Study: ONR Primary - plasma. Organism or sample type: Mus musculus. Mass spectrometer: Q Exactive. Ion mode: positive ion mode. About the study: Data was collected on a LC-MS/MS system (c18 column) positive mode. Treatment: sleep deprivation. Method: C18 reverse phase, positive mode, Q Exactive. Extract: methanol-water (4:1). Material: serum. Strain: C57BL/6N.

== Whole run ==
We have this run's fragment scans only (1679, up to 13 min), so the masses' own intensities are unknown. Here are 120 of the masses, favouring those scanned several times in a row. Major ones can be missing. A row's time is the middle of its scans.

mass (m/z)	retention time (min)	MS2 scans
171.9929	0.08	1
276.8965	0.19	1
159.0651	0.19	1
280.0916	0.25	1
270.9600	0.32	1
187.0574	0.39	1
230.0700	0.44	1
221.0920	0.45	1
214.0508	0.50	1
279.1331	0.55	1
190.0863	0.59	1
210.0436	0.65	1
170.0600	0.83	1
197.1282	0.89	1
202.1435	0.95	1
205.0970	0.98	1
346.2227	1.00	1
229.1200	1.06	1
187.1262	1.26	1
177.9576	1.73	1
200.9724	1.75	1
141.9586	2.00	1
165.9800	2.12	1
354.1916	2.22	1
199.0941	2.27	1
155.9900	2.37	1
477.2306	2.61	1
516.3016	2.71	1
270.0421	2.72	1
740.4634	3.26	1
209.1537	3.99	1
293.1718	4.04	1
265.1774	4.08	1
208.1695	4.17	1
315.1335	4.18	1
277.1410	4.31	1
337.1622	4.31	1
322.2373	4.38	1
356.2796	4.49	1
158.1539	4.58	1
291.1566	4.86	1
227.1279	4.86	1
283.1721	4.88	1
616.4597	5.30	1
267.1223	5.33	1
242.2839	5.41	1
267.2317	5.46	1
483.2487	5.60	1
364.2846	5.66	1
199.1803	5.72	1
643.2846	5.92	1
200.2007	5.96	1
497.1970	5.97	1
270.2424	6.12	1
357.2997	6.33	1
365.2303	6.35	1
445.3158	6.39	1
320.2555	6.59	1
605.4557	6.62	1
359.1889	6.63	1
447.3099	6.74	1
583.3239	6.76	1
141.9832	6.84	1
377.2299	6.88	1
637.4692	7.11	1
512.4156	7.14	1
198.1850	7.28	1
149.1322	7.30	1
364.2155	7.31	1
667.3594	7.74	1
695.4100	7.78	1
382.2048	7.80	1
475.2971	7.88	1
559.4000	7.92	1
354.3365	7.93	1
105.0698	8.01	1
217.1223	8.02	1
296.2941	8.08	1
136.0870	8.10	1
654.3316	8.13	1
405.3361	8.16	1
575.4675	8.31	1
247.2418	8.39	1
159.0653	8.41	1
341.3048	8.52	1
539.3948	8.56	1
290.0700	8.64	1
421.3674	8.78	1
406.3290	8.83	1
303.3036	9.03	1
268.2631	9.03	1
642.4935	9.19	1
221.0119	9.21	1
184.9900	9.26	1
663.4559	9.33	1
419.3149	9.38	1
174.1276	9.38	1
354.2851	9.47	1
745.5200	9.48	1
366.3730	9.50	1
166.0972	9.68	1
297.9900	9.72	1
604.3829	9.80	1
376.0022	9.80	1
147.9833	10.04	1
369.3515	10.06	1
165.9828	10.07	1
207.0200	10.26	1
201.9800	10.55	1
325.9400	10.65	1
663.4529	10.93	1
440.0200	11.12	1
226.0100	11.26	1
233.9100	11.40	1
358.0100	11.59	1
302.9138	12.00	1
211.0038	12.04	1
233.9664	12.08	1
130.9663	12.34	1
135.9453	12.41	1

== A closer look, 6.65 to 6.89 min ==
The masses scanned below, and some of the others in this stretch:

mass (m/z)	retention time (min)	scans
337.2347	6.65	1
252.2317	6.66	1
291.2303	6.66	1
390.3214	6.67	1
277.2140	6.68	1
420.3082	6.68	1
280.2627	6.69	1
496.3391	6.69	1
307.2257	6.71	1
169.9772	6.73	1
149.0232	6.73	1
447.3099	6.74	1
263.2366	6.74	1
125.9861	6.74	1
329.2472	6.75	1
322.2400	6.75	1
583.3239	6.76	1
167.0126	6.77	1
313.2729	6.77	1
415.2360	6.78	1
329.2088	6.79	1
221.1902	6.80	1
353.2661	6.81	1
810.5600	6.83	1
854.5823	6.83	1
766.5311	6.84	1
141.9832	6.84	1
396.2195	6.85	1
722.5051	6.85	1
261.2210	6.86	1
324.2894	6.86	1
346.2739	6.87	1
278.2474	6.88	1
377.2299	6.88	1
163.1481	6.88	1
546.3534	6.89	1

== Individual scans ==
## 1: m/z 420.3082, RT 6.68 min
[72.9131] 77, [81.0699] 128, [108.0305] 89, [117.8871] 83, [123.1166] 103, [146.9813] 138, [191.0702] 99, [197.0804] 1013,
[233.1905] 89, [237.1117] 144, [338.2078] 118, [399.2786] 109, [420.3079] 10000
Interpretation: Best ion formula, uncertain: C23H43NNaO4+. Another ion of the same compound would help confirm this.
Annotated peaks: 420.3079 = C23H43NNaO4+ (precursor); 233.1905 = C16H25O+; 197.0804 = C10H13O4+; 123.1166 = C9H15+; 81.0699 = C6H9+

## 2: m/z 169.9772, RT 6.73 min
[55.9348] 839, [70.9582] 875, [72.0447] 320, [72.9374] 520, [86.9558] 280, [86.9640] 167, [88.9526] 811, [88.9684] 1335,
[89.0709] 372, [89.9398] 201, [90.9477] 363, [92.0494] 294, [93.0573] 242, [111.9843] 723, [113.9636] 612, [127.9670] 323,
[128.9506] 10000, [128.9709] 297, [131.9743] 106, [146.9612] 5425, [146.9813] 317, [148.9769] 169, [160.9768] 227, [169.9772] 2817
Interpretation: Likely inorganic or metal-containing ion.

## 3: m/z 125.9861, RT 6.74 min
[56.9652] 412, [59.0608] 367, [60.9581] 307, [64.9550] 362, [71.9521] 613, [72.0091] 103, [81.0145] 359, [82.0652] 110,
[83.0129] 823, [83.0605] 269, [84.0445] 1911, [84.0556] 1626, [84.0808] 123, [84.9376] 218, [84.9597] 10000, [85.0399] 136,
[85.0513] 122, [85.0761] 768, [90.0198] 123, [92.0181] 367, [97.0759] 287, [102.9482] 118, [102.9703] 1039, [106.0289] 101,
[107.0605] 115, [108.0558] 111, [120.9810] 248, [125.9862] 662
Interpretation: Likely inorganic or metal-containing ion. This scan alone may not settle the call.

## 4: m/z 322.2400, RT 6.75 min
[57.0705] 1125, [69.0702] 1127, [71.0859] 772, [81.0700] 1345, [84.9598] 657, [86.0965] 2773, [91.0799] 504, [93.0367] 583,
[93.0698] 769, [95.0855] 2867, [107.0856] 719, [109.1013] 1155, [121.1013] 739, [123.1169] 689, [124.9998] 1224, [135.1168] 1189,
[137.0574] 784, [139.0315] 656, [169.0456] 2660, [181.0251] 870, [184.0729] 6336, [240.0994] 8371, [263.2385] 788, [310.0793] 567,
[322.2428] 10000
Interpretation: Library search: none. No confident formula. By mass alone: 121.1013 C9H13+, 109.1013 C8H13+, 107.0856 C8H11+, 95.0855 C7H11+, 93.0698 C7H9+, 86.0965 C5H12N+, 81.0700 C6H9+, 71.0859 C5H11+, 69.0702 C5H9+, 57.0705 C4H9+.

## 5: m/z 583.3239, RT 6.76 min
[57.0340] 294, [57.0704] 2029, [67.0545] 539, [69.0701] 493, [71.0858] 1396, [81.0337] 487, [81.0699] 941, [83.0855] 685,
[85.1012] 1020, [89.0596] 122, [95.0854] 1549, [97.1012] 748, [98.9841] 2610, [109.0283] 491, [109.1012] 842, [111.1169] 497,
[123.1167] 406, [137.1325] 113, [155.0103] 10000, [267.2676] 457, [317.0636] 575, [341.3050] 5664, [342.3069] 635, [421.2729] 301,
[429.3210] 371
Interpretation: Probably LPI 18:0, C27H53O12P, as [M+H-H2O]+.
Annotated peaks: 341.3050 = C21H41O3+; 317.0636 = C9H18O10P+; 267.2676 = C18H35O+; 155.0103 = C3H8O5P+; 123.1167 = C9H15+; 111.1169 = C8H15+; 109.1012 = C8H13+; 109.0283 = C6H5O2+; 98.9841 = H4O4P+; 97.1012 = C7H13+; 95.0854 = C7H11+; 85.1012 = C6H13+; 83.0855 = C6H11+; 81.0699 = C6H9+; 81.0337 = C5H5O+; 71.0858 = C5H11+; 69.0701 = C5H9+; 67.0545 = C5H7+; 57.0704 = C4H9+

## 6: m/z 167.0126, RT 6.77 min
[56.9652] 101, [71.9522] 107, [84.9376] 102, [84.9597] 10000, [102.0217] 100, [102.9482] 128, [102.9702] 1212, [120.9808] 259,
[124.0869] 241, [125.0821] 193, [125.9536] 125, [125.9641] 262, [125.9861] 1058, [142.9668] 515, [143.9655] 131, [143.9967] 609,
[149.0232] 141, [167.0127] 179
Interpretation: Likely inorganic or metal-containing ion.

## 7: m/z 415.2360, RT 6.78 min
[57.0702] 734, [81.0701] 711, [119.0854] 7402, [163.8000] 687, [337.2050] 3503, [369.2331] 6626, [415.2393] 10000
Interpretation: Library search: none. Formula candidates: C19H35N4O4S+ 0.19. By mass alone: 119.0854 C9H11+, 81.0701 C6H9+, 57.0702 C4H9+.

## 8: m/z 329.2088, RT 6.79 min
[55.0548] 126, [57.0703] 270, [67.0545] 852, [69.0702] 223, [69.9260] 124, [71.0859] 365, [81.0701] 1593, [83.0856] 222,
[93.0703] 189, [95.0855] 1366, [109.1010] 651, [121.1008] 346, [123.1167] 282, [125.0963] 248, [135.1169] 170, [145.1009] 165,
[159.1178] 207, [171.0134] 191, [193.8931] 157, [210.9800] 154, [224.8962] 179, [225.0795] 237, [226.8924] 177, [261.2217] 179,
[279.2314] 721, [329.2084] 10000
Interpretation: Best ion formula, uncertain: C19H30NaO3+.
Annotated peaks: 329.2084 = C19H30NaO3+ (precursor); 261.2217 = C18H29O+ (CHNaO2 lost); 145.1009 = C11H13+; 135.1169 = C10H15+; 125.0963 = C8H13O+; 123.1167 = C9H15+; 121.1008 = C9H13+; 109.1010 = C8H13+; 95.0855 = C7H11+; 93.0703 = C7H9+; 83.0856 = C6H11+; 81.0701 = C6H9+; 71.0859 = C5H11+; 69.0702 = C5H9+; 67.0545 = C5H7+; 57.0703 = C4H9+; 55.0548 = C4H7+

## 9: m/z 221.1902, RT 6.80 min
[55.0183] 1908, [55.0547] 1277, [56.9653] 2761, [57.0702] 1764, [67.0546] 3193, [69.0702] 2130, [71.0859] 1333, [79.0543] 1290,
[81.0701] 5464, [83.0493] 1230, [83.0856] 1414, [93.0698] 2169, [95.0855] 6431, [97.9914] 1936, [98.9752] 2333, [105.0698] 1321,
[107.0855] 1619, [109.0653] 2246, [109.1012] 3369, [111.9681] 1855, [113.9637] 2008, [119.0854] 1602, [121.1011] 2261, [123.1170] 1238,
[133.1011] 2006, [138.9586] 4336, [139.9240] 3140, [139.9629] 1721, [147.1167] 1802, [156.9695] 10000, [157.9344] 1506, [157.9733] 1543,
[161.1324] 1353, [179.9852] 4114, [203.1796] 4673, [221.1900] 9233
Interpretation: Likely formula C15H24O ([M+H]+, ion C15H25O+).
Annotated peaks: 221.1900 = C15H25O+ (precursor); 203.1796 = C15H23+ (H2O lost); 161.1324 = C12H17+ (C3H8O lost); 147.1167 = C11H15+ (C4H10O lost); 133.1011 = C10H13+ (C5H12O lost); 123.1170 = C9H15+ (C6H10O lost); 121.1011 = C9H13+; 119.0854 = C9H11+; 109.1012 = C8H13+; 109.0653 = C7H9O+; 107.0855 = C8H11+; 105.0698 = C8H9+; 95.0855 = C7H11+; 93.0698 = C7H9+; 83.0856 = C6H11+; 83.0493 = C5H7O+; 81.0701 = C6H9+; 79.0543 = C6H7+; 71.0859 = C5H11+; 69.0702 = C5H9+; 67.0546 = C5H7+; 57.0702 = C4H9+; 55.0547 = C4H7+; 55.0183 = C3H3O+

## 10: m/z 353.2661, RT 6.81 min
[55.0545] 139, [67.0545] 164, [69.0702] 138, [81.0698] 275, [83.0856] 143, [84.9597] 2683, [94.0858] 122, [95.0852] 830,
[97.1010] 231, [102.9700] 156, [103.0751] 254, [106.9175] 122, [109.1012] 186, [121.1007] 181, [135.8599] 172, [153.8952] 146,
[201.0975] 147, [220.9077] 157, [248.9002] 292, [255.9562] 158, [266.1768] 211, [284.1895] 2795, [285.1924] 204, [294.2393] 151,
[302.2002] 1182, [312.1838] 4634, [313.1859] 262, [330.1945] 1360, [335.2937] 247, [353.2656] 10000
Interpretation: Best ion formula, uncertain: C19H38NaO4+. Another ion of the same compound would help confirm this. Much of the strong signal is not assigned to this ion.

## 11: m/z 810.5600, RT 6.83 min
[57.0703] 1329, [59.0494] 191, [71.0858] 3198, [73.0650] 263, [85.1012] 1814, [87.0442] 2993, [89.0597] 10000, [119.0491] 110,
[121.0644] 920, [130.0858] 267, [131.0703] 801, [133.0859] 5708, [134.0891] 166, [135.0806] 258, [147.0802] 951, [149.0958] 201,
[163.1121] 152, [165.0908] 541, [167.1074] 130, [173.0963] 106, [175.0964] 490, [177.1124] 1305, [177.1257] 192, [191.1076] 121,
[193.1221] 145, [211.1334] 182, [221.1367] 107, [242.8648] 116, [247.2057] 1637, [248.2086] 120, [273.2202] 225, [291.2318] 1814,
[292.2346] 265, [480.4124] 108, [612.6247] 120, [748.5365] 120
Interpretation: [M+NH4]+ of C41H76O14; a weak lead is CCCCCCCCCc1ccc(OCCOCCOCCOCCOCCOCCOCCOCCOCCOCCOCCOCCOCCO)cc1 or something close to it.
Annotated peaks: 291.2318 = C19H31O2+; 247.2057 = C17H27O+; 177.1124 = C8H17O4+; 175.0964 = C8H15O4+; 165.0908 = C10H13O2+; 147.0802 = C10H11O+; 133.0859 = C6H13O3+; 131.0703 = C6H11O3+; 121.0644 = C8H9O+; 89.0597 = C4H9O2+; 87.0442 = C4H7O2+; 85.1012 = C6H13+; 71.0858 = C5H11+; 57.0703 = C4H9+
Ranked candidates for C41H76O14 [M+NH4]+: 23% CCCCCCCCCc1ccc(OCCOCCOCCOCCOCCOCCOCCOCCOCCOCCOCCOCCOCCO)cc1; 5% CCCCCCC(C)(C)c1ccc(OCCOCCOCCOCCOCCOCCOCCOCCOCCOCCOCCOCCOCCO)cc1; 5% CCC(C)CCC(CC)c1ccc(OCCOCCOCCOCCOCCOCCOCCOCCOCCOCCOCCOCCOCCO)cc1; 3% CCCCCC(C)(CC)c1ccc(OCCOCCOCCOCCOCCOCCOCCOCCOCCOCCOCCOCCOCCO)cc1; 64% something else

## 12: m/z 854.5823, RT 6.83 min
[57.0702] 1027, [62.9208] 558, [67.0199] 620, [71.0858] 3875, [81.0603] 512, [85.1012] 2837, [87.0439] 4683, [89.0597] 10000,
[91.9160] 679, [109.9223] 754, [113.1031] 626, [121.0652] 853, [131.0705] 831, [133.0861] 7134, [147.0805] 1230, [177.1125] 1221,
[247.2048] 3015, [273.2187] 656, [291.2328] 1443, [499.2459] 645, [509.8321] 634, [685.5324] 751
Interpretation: [M+NH4]+ of C43H80O15; a weak lead is CCCCCCCCCc1ccc(OCCOCCOCCOCCOCCOCCOCCOCCOCCOCCOCCOCCOCCOCCO)cc1 or something close to it.
Annotated peaks: 291.2328 = C19H31O2+; 247.2048 = C17H27O+; 177.1125 = C8H17O4+; 147.0805 = C10H11O+; 133.0861 = C6H13O3+; 131.0705 = C6H11O3+; 121.0652 = C8H9O+; 89.0597 = C4H9O2+; 87.0439 = C4H7O2+; 85.1012 = C6H13+; 71.0858 = C5H11+; 57.0702 = C4H9+
Ranked candidates for C43H80O15 [M+NH4]+: 33% CCCCCCCCCc1ccc(OCCOCCOCCOCCOCCOCCOCCOCCOCCOCCOCCOCCOCCOCCO)cc1; 6% CCC(C)CCC(CC)c1ccc(OCCOCCOCCOCCOCCOCCOCCOCCOCCOCCOCCOCCOCCOCCO)cc1; 4% CCCCCCC(C)(C)c1ccc(OCCOCCOCCOCCOCCOCCOCCOCCOCCOCCOCCOCCOCCOCCO)cc1; 57% something else

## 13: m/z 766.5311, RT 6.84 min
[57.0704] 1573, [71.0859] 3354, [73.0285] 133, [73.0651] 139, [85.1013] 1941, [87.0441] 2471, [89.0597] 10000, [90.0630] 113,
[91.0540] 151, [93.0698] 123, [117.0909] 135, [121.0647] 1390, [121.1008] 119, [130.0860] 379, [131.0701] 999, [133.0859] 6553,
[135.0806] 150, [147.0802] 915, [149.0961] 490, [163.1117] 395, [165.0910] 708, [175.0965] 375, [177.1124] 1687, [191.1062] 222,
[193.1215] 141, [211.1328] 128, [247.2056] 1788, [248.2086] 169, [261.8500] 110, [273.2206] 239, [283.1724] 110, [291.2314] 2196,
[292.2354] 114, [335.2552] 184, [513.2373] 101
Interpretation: [M+NH4]+ of C39H72O13; a weak lead is CCCCCCCCCc1ccc(OCCOCCOCCOCCOCCOCCOCCOCCOCCOCCOCCOCCO)cc1 or something close to it. Class: Phenol ethers.
Annotated peaks: 291.2314 = C19H31O2+; 247.2056 = C17H27O+; 177.1124 = C8H17O4+; 165.0910 = C10H13O2+; 149.0961 = C10H13O+; 147.0802 = C10H11O+; 133.0859 = C6H13O3+; 131.0701 = C6H11O3+; 121.0647 = C8H9O+; 89.0597 = C4H9O2+; 87.0441 = C4H7O2+; 85.1013 = C6H13+; 71.0859 = C5H11+; 57.0704 = C4H9+
Ranked candidates for C39H72O13 [M+NH4]+: 34% CCCCCCCCCc1ccc(OCCOCCOCCOCCOCCOCCOCCOCCOCCOCCOCCOCCO)cc1; 10% CCCCCCC(C)(C)c1ccc(OCCOCCOCCOCCOCCOCCOCCOCCOCCOCCOCCOCCO)cc1; 6% CCC(C)CCC(CC)c1ccc(OCCOCCOCCOCCOCCOCCOCCOCCOCCOCCOCCOCCO)cc1; 3% CCCCC(CCCC)c1ccc(OCCOCCOCCOCCOCCOCCOCCOCCOCCOCCOCCOCCO)cc1; 47% something else

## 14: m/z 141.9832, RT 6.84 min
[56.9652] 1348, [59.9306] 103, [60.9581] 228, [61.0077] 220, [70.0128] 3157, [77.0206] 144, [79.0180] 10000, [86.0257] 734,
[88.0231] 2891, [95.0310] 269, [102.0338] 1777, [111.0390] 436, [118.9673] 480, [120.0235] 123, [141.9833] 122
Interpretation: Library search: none. No confident formula. By mass alone: 79.0180 C5H3O+.

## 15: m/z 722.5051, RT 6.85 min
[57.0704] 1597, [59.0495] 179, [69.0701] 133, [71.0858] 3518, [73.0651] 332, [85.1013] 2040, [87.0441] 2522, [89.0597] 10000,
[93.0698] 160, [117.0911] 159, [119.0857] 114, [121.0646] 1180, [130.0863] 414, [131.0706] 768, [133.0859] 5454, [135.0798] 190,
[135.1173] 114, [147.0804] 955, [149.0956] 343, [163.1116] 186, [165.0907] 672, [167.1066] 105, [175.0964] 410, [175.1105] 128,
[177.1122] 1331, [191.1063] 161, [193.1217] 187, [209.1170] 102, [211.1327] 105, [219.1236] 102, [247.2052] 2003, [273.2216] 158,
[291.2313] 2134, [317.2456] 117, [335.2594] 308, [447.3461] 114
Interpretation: [M+NH4]+ of C37H68O12; a weak lead is CCCCCCCCCc1ccc(OCCOCCOCCOCCOCCOCCOCCOCCOCCOCCOCCO)cc1 or something close to it. Class: Phenol ethers.
Annotated peaks: 291.2313 = C19H31O2+; 247.2052 = C17H27O+; 177.1122 = C8H17O4+; 175.0964 = C8H15O4+; 165.0907 = C10H13O2+; 147.0804 = C10H11O+; 133.0859 = C6H13O3+; 131.0706 = C6H11O3+; 121.0646 = C8H9O+; 89.0597 = C4H9O2+; 87.0441 = C4H7O2+; 85.1013 = C6H13+; 71.0858 = C5H11+; 57.0704 = C4H9+
Ranked candidates for C37H68O12 [M+NH4]+: 37% CCCCCCCCCc1ccc(OCCOCCOCCOCCOCCOCCOCCOCCOCCOCCOCCO)cc1; 11% CCCCCCC(C)(C)c1ccc(OCCOCCOCCOCCOCCOCCOCCOCCOCCOCCOCCO)cc1; 6% CCC(C)CCC(CC)c1ccc(OCCOCCOCCOCCOCCOCCOCCOCCOCCOCCOCCO)cc1; 46% something else

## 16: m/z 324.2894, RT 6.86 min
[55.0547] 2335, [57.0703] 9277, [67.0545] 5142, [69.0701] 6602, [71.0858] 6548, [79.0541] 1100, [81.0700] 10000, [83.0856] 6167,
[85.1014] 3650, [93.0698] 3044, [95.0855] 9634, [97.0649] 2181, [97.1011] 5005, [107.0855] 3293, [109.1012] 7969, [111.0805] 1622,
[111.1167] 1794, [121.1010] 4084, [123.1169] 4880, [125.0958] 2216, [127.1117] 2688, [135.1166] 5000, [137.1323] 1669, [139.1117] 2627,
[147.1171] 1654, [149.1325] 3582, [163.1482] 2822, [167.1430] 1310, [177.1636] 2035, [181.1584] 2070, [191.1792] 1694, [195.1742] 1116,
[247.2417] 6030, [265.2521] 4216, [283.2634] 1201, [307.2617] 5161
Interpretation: Likely formula C20H34O2 ([M+NH4]+, ion C20H38NO2+).
Annotated peaks: 283.2634 = C18H35O2+ (C2H3N lost); 265.2521 = C18H33O+ (C2H5NO lost); 247.2417 = C18H31+ (C2H7NO2 lost); 195.1742 = C13H23O+; 191.1792 = C14H23+; 181.1584 = C12H21O+; 177.1636 = C13H21+; 167.1430 = C11H19O+; 163.1482 = C12H19+; 149.1325 = C11H17+; 147.1171 = C11H15+; 139.1117 = C9H15O+; 137.1323 = C10H17+; 135.1166 = C10H15+; 127.1117 = C8H15O+; 125.0958 = C8H13O+; 123.1169 = C9H15+; 121.1010 = C9H13+; 111.1167 = C8H15+; 111.0805 = C7H11O+; 109.1012 = C8H13+; 107.0855 = C8H11+; 97.1011 = C7H13+; 97.0649 = C6H9O+; 95.0855 = C7H11+; 93.0698 = C7H9+; 85.1014 = C6H13+; 83.0856 = C6H11+; 81.0700 = C6H9+; 79.0541 = C6H7+; 71.0858 = C5H11+; 69.0701 = C5H9+; 67.0545 = C5H7+; 57.0703 = C4H9+; 55.0547 = C4H7+

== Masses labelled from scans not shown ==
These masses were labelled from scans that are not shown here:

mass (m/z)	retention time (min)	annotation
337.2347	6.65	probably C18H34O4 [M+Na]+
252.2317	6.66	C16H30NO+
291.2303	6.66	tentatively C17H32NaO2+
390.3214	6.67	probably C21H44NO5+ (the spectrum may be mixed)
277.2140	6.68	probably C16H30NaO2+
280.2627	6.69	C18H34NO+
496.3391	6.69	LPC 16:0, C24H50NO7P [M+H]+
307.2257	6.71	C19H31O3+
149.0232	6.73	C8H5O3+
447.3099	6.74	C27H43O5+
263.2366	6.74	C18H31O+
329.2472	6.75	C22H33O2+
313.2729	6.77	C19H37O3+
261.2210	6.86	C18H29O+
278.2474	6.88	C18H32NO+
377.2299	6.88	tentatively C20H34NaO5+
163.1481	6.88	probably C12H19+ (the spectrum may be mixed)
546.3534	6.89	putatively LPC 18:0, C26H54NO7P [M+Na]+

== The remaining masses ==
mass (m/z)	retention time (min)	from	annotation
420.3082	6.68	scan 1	tentatively C23H43NNaO4+
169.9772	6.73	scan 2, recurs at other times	probably an inorganic or metal-containing ion (perhaps background, or a peak's tail)
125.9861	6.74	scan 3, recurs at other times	probably an inorganic or metal-containing ion (perhaps background, or a peak's tail)
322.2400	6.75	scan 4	unassigned
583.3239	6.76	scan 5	likely LPI 18:0, C27H53O12P [M+H-H2O]+
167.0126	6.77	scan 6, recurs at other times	probably an inorganic or metal-containing ion (perhaps background, or a peak's tail)
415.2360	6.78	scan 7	unassigned
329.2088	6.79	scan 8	tentatively C19H30NaO3+
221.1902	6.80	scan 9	probably C15H24O [M+H]+
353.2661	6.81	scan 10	tentatively C19H38NaO4+ (the spectrum may be mixed)
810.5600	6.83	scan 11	tentatively CCCCCCCCCc1ccc(OCCOCCOCCOCCOCCOCCOCCOCCOCCOCCOCCOCCOCCO)cc1 or an isomer, C41H76O14 [M+NH4]+, usually a lab contaminant
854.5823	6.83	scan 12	tentatively CCCCCCCCCc1ccc(OCCOCCOCCOCCOCCOCCOCCOCCOCCOCCOCCOCCOCCOCCO)cc1 or an isomer, C43H80O15 [M+NH4]+, usually a lab contaminant
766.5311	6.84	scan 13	tentatively CCCCCCCCCc1ccc(OCCOCCOCCOCCOCCOCCOCCOCCOCCOCCOCCOCCO)cc1 or an isomer, C39H72O13 [M+NH4]+, usually a lab contaminant
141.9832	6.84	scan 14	unassigned
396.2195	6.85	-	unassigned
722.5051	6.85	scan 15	tentatively CCCCCCCCCc1ccc(OCCOCCOCCOCCOCCOCCOCCOCCOCCOCCOCCO)cc1 or an isomer, C37H68O12 [M+NH4]+, usually a lab contaminant
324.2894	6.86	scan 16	probably C20H34O2 [M+NH4]+
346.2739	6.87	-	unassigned